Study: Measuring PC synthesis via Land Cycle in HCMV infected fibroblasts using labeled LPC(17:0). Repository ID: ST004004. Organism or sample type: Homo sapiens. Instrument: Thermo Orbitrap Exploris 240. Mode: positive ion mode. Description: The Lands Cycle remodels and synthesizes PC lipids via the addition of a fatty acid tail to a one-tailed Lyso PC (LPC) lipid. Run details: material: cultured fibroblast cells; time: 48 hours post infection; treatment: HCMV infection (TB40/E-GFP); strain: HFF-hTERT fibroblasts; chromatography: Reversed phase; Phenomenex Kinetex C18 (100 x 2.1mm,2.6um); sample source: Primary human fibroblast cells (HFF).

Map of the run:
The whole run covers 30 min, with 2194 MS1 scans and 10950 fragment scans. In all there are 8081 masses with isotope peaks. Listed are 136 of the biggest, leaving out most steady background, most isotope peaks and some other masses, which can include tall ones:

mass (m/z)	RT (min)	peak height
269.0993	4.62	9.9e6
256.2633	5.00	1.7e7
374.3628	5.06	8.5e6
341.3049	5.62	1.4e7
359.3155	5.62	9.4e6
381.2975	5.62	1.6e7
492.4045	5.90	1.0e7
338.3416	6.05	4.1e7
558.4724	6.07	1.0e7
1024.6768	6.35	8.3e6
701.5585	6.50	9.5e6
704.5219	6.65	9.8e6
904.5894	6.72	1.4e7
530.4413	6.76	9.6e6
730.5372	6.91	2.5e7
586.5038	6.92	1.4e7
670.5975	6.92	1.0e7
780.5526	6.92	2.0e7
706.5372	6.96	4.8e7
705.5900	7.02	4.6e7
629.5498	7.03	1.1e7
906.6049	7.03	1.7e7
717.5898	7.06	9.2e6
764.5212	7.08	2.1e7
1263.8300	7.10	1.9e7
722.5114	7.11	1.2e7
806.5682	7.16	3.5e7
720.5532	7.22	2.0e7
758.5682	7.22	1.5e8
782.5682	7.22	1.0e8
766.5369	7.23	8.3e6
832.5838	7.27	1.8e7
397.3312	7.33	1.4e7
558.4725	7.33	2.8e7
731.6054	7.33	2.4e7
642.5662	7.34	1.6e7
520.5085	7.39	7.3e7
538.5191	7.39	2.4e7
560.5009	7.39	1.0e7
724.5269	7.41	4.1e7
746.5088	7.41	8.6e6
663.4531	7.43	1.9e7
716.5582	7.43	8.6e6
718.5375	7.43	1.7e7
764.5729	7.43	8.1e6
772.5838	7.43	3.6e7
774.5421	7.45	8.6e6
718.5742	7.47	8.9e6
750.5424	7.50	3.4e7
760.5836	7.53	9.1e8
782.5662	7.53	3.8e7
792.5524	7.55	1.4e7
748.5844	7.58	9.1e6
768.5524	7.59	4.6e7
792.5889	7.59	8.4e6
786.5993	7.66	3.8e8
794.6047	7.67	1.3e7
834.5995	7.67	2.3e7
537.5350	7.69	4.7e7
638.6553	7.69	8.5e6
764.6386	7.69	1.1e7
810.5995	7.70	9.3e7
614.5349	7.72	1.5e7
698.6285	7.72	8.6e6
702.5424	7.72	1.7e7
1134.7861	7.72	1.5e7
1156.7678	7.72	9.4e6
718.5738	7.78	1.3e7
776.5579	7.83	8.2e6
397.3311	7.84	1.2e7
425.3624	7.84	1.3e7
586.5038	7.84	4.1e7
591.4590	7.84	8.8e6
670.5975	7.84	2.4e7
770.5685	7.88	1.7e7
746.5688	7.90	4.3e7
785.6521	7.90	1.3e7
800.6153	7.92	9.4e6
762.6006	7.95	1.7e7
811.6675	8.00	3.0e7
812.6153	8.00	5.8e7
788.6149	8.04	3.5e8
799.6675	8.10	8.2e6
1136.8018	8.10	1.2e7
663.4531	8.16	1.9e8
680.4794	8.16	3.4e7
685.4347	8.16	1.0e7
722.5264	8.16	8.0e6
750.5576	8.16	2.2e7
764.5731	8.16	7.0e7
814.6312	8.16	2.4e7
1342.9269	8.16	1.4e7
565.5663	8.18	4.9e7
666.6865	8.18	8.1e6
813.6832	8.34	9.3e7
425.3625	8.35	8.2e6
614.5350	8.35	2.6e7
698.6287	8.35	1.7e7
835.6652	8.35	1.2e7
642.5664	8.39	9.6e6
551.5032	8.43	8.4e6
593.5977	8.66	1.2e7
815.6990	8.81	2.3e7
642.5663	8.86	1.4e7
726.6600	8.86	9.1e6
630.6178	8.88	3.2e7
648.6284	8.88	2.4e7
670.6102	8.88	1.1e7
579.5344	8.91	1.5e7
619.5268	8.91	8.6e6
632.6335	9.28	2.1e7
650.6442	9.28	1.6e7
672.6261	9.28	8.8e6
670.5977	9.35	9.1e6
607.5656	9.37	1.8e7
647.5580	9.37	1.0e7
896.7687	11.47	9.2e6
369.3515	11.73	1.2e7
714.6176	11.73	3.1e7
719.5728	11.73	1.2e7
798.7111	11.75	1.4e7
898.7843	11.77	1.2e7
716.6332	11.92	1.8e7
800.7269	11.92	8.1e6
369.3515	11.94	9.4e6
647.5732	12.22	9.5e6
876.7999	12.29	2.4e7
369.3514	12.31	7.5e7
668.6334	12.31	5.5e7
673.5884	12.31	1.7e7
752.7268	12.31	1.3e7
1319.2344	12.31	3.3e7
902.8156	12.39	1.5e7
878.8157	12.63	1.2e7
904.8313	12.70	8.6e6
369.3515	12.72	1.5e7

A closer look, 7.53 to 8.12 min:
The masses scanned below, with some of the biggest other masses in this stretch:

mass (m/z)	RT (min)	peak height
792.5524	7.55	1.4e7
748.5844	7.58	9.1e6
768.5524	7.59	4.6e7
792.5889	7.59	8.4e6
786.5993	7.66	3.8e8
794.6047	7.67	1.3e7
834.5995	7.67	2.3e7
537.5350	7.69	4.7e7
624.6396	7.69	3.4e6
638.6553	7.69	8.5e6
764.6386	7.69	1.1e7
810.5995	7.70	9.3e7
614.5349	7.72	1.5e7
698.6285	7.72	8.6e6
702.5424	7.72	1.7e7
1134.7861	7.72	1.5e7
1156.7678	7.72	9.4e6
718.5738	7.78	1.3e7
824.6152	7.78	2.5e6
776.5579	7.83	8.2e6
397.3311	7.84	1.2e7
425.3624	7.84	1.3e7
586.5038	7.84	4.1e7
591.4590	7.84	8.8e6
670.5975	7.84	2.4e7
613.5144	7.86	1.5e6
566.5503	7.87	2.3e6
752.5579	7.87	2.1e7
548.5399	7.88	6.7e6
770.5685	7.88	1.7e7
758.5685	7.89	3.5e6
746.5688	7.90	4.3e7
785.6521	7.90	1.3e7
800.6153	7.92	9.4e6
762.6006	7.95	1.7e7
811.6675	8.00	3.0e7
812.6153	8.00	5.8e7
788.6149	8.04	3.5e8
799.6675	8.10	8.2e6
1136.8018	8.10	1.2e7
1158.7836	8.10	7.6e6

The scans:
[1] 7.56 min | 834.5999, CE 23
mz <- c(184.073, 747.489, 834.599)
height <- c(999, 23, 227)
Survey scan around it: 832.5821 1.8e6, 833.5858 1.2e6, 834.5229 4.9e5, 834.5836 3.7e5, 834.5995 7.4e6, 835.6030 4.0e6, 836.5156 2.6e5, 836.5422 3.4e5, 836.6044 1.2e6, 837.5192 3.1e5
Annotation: C48H85NO8P+; most likely C48H84NO8P as [M+H]+. No structure assigned. Likely class: Glycerophospholipids.
Assigned peaks:
834.599 precursor
184.073 C5H15NO4P+

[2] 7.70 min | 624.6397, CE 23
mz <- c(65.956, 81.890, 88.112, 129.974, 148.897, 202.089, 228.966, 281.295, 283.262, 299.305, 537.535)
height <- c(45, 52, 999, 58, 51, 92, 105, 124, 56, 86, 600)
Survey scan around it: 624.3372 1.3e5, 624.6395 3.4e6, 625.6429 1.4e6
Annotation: Tentative formulas, best first: C39H82N3O2+, score 0.37. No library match.

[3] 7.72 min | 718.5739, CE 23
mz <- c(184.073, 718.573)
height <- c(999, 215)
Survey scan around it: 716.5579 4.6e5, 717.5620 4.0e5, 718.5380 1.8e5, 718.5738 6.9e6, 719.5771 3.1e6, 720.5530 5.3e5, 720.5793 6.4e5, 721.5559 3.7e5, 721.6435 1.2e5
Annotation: [M+H]+ of PC O-32:1, C40H80NO7P.
Assigned peaks:
718.573 precursor
184.073 C5H15NO4P+

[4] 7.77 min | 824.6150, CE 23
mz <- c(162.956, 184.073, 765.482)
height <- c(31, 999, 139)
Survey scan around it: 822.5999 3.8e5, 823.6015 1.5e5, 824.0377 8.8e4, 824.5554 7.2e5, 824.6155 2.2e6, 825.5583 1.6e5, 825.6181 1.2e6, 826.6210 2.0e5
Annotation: The ion is C47H87NO8P+. Likely class: Glycerophospholipids.
Assigned peaks:
184.073 C5H15NO4P+

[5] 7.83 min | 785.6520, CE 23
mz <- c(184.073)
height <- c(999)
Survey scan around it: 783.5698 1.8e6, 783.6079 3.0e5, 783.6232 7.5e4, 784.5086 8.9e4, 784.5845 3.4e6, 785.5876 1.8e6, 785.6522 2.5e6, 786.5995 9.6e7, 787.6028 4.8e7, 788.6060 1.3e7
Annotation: [M+H]+ of SM 40:2;O2, C45H89N2O6P.
Assigned peaks:
184.073 C5H15NO4P+

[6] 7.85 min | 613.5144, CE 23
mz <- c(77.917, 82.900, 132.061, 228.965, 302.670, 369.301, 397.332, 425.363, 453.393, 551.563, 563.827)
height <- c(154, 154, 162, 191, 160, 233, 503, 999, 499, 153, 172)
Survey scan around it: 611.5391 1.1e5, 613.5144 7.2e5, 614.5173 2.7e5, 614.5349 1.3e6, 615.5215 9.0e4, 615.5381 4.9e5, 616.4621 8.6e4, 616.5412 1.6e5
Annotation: Tentative composition C38H70NaO4+. Another ion of the same compound would help confirm this.
Assigned peaks:
453.393 C28H53O4+ loss of C10H17Na
425.363 C26H49O4+ loss of C12H21Na
397.332 C24H45O4+

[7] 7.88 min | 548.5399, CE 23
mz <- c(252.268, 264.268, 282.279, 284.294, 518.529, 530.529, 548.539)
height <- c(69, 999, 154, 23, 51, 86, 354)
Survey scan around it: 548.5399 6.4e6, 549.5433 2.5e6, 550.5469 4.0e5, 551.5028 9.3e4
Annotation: The ion is C36H70NO2+. Likely class: Sphingolipids.
Assigned peaks:
548.539 precursor
530.529 C36H68NO+ loss of H2O
518.529 C35H68NO+ loss of CH2O
282.279 C18H36NO+
264.268 C18H34N+
252.268 C17H34N+

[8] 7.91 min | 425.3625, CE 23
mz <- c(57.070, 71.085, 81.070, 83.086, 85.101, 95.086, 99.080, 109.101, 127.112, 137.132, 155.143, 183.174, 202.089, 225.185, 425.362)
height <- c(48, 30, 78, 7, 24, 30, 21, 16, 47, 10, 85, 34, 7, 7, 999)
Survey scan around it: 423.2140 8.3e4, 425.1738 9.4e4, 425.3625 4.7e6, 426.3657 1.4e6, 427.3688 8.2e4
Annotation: The ion is C26H49O4+.
Assigned peaks:
425.362 precursor
225.185 C14H25O2+
183.174 C12H23O+
155.143 C10H19O+
137.132 C10H17+
127.112 C8H15O+
109.101 C8H13+
99.080 C6H11O+
95.086 C7H11+
85.101 C6H13+
83.086 C6H11+
81.070 C6H9+
71.085 C5H11+
57.070 C4H9+

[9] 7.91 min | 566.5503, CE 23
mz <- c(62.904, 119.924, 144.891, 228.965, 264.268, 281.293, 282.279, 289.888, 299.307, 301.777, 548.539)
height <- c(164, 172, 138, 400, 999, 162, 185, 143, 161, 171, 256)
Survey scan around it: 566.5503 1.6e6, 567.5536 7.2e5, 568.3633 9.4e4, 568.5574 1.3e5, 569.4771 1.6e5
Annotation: Lipid: Cer 18:1;O2/18:0 (C36H71NO3, [M+H]+).
Assigned peaks:
548.539 C36H70NO2+ loss of H2O
282.279 C18H36NO+
264.268 C18H34N+

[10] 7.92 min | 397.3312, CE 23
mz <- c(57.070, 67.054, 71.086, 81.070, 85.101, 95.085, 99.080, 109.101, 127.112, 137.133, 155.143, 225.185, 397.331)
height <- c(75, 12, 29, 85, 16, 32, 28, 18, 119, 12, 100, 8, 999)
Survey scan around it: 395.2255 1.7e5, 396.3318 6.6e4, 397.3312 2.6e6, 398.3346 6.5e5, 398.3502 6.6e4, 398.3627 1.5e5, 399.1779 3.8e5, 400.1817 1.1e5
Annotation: The ion is C24H45O4+. Likely class: Fatty Acyls. May be an in-source fragment.
Assigned peaks:
397.331 precursor
225.185 C14H25O2+ loss of C10H20O2
155.143 C10H19O+
137.133 C10H17+
127.112 C8H15O+
109.101 C8H13+
99.080 C6H11O+
95.085 C7H11+
85.101 C6H13+
81.070 C6H9+
71.086 C5H11+
67.054 C5H7+
57.070 C4H9+

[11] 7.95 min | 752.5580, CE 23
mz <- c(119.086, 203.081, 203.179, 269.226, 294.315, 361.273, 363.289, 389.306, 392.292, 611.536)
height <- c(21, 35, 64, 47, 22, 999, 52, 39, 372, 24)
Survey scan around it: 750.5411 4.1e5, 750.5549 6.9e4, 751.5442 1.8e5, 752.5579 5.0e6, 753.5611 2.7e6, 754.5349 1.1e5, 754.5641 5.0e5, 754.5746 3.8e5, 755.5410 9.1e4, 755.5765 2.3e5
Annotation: The ion is C43H79NO7P+. Likely class: Glycerophospholipids.
Assigned peaks:
392.292 C20H43NO4P+
363.289 C23H39O3+
361.273 C23H37O3+
269.226 C20H29+
203.179 C15H23+

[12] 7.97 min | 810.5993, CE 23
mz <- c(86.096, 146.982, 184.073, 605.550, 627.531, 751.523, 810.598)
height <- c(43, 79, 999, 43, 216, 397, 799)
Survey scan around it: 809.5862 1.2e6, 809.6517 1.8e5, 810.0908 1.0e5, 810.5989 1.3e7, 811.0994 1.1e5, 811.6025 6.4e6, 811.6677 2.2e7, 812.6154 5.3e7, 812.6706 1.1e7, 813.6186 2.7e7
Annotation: The ion is C44H86NNaO8P+. Likely class: Glycerophospholipids.
Assigned peaks:
810.598 precursor
751.523 C41H77NaO8P+ loss of C3H9N
627.531 C39H72NaO4+ loss of C5H14NO4P
146.982 C2H5NaO4P+
86.096 C5H12N+

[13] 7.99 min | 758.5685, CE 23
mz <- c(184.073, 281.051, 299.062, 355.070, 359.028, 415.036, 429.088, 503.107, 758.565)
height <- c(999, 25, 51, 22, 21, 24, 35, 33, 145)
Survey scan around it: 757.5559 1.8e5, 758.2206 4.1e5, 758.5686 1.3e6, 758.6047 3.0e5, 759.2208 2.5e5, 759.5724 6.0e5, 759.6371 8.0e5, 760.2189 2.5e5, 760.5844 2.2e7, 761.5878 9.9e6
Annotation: PC 34:2, C42H80NO8P, [M+H]+; phosphatidylcholine by its class-specific fragments. Only the total of carbons and double bonds is known.
Assigned peaks:
758.565 precursor
184.073 C5H15NO4P+

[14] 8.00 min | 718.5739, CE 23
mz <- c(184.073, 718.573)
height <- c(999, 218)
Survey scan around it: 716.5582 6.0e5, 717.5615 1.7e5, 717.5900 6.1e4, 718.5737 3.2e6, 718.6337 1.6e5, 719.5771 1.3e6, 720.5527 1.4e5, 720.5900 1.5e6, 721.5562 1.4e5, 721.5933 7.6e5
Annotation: [M+H]+ of PC O-32:1, C40H80NO7P.
Assigned peaks:
718.573 precursor
184.073 C5H15NO4P+

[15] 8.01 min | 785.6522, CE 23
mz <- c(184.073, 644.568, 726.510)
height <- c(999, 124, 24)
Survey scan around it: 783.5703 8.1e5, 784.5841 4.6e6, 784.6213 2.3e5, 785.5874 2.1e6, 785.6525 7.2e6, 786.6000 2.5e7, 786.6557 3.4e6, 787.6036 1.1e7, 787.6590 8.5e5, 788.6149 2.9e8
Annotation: Level 3: SM 40:2;O2 | C45H89N2O6P | [M+H]+. Sum composition; the individual chains are not resolved.
Assigned peaks:
184.073 C5H15NO4P+

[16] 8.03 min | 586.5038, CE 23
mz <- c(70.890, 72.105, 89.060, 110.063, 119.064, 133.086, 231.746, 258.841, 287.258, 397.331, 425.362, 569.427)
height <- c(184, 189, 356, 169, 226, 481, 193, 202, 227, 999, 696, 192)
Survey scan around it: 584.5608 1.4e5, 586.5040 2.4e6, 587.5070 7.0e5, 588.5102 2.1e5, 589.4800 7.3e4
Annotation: Tentative composition C34H68NO6+.
Assigned peaks:
425.362 C26H49O4+ loss of C8H19NO2
397.331 C24H45O4+ loss of C10H23NO2
287.258 C17H35O3+

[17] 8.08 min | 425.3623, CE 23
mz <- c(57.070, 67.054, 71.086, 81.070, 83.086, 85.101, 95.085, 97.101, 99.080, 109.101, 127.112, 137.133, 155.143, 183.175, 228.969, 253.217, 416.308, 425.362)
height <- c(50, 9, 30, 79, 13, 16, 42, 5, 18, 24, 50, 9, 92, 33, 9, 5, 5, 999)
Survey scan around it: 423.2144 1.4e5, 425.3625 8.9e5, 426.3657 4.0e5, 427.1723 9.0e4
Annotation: Comes out with scan 16, whose fragments include this mass, so it may be a piece formed before the scan. From this scan alone: The ion is C26H49O4+. May be an in-source fragment.
Assigned peaks:
425.362 precursor
253.217 C16H29O2+ loss of C10H20O2
183.175 C12H23O+
155.143 C10H19O+
137.133 C10H17+
127.112 C8H15O+
109.101 C8H13+
99.080 C6H11O+
97.101 C7H13+
95.085 C7H11+
85.101 C6H13+
83.086 C6H11+
81.070 C6H9+
71.086 C5H11+
67.054 C5H7+
57.070 C4H9+

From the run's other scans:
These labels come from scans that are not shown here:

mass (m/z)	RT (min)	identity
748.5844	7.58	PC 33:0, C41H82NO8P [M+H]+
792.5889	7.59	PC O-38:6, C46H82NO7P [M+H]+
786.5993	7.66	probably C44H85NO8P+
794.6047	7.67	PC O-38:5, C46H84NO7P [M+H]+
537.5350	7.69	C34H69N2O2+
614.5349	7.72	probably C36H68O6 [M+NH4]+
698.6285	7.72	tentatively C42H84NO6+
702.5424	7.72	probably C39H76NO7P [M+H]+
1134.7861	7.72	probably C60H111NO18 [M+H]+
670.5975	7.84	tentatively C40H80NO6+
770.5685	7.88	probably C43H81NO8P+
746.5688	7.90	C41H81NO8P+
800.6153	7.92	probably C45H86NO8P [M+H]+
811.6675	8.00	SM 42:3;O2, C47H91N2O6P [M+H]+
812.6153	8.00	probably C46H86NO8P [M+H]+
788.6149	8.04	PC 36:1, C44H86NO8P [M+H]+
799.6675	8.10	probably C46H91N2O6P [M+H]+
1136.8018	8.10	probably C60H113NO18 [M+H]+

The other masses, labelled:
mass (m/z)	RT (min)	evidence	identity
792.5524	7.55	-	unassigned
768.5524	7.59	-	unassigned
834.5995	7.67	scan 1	probably C48H84NO8P [M+H]+
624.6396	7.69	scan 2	unassigned
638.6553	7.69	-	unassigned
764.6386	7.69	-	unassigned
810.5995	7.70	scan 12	C44H86NNaO8P+
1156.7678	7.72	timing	probably [M+Na]+ of the molecule that gives 1134.7861 (C60H111NO18)
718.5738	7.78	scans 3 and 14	PC O-32:1, C40H80NO7P [M+H]+
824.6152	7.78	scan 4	C47H87NO8P+
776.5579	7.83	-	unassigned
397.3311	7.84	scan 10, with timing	C24H45O4+, probably an in-source fragment of the molecule that gives 586.5038 (tentatively C34H68NO6+)
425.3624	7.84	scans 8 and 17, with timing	C26H49O4+, probably an in-source fragment of the molecule that gives 586.5038 (tentatively C34H68NO6+)
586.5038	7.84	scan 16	tentatively C34H68NO6+
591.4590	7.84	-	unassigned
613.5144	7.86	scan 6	tentatively C38H70NaO4+
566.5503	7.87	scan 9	Cer 18:1;O2/18:0, C36H71NO3 [M+H]+
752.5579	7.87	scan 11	C43H79NO7P+
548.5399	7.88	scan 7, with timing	probably [M+H-H2O]+ of the molecule that gives 566.5503 (Cer 18:1;O2/18:0)
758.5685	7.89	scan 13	PC 34:2, C42H80NO8P [M+H]+
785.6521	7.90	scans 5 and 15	SM 40:2;O2, C45H89N2O6P [M+H]+
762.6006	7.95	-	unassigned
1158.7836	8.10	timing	probably [M+Na]+ of the molecule that gives 1136.8018 (C60H113NO18)

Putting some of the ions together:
- At 7.72 min, 2 masses probably come from one molecule, C60H111NO18: 1134.7861 [M+H]+ and 1156.7678 [M+Na]+.
- At 7.87 min, 2 masses probably come from one molecule, Cer 18:1;O2/18:0 (C36H71NO3): 566.5503 [M+H]+ and 548.5399 [M+H-H2O]+.
- At 8.10 min, 2 masses probably come from one molecule, C60H113NO18: 1136.8018 [M+H]+ and 1158.7836 [M+Na]+.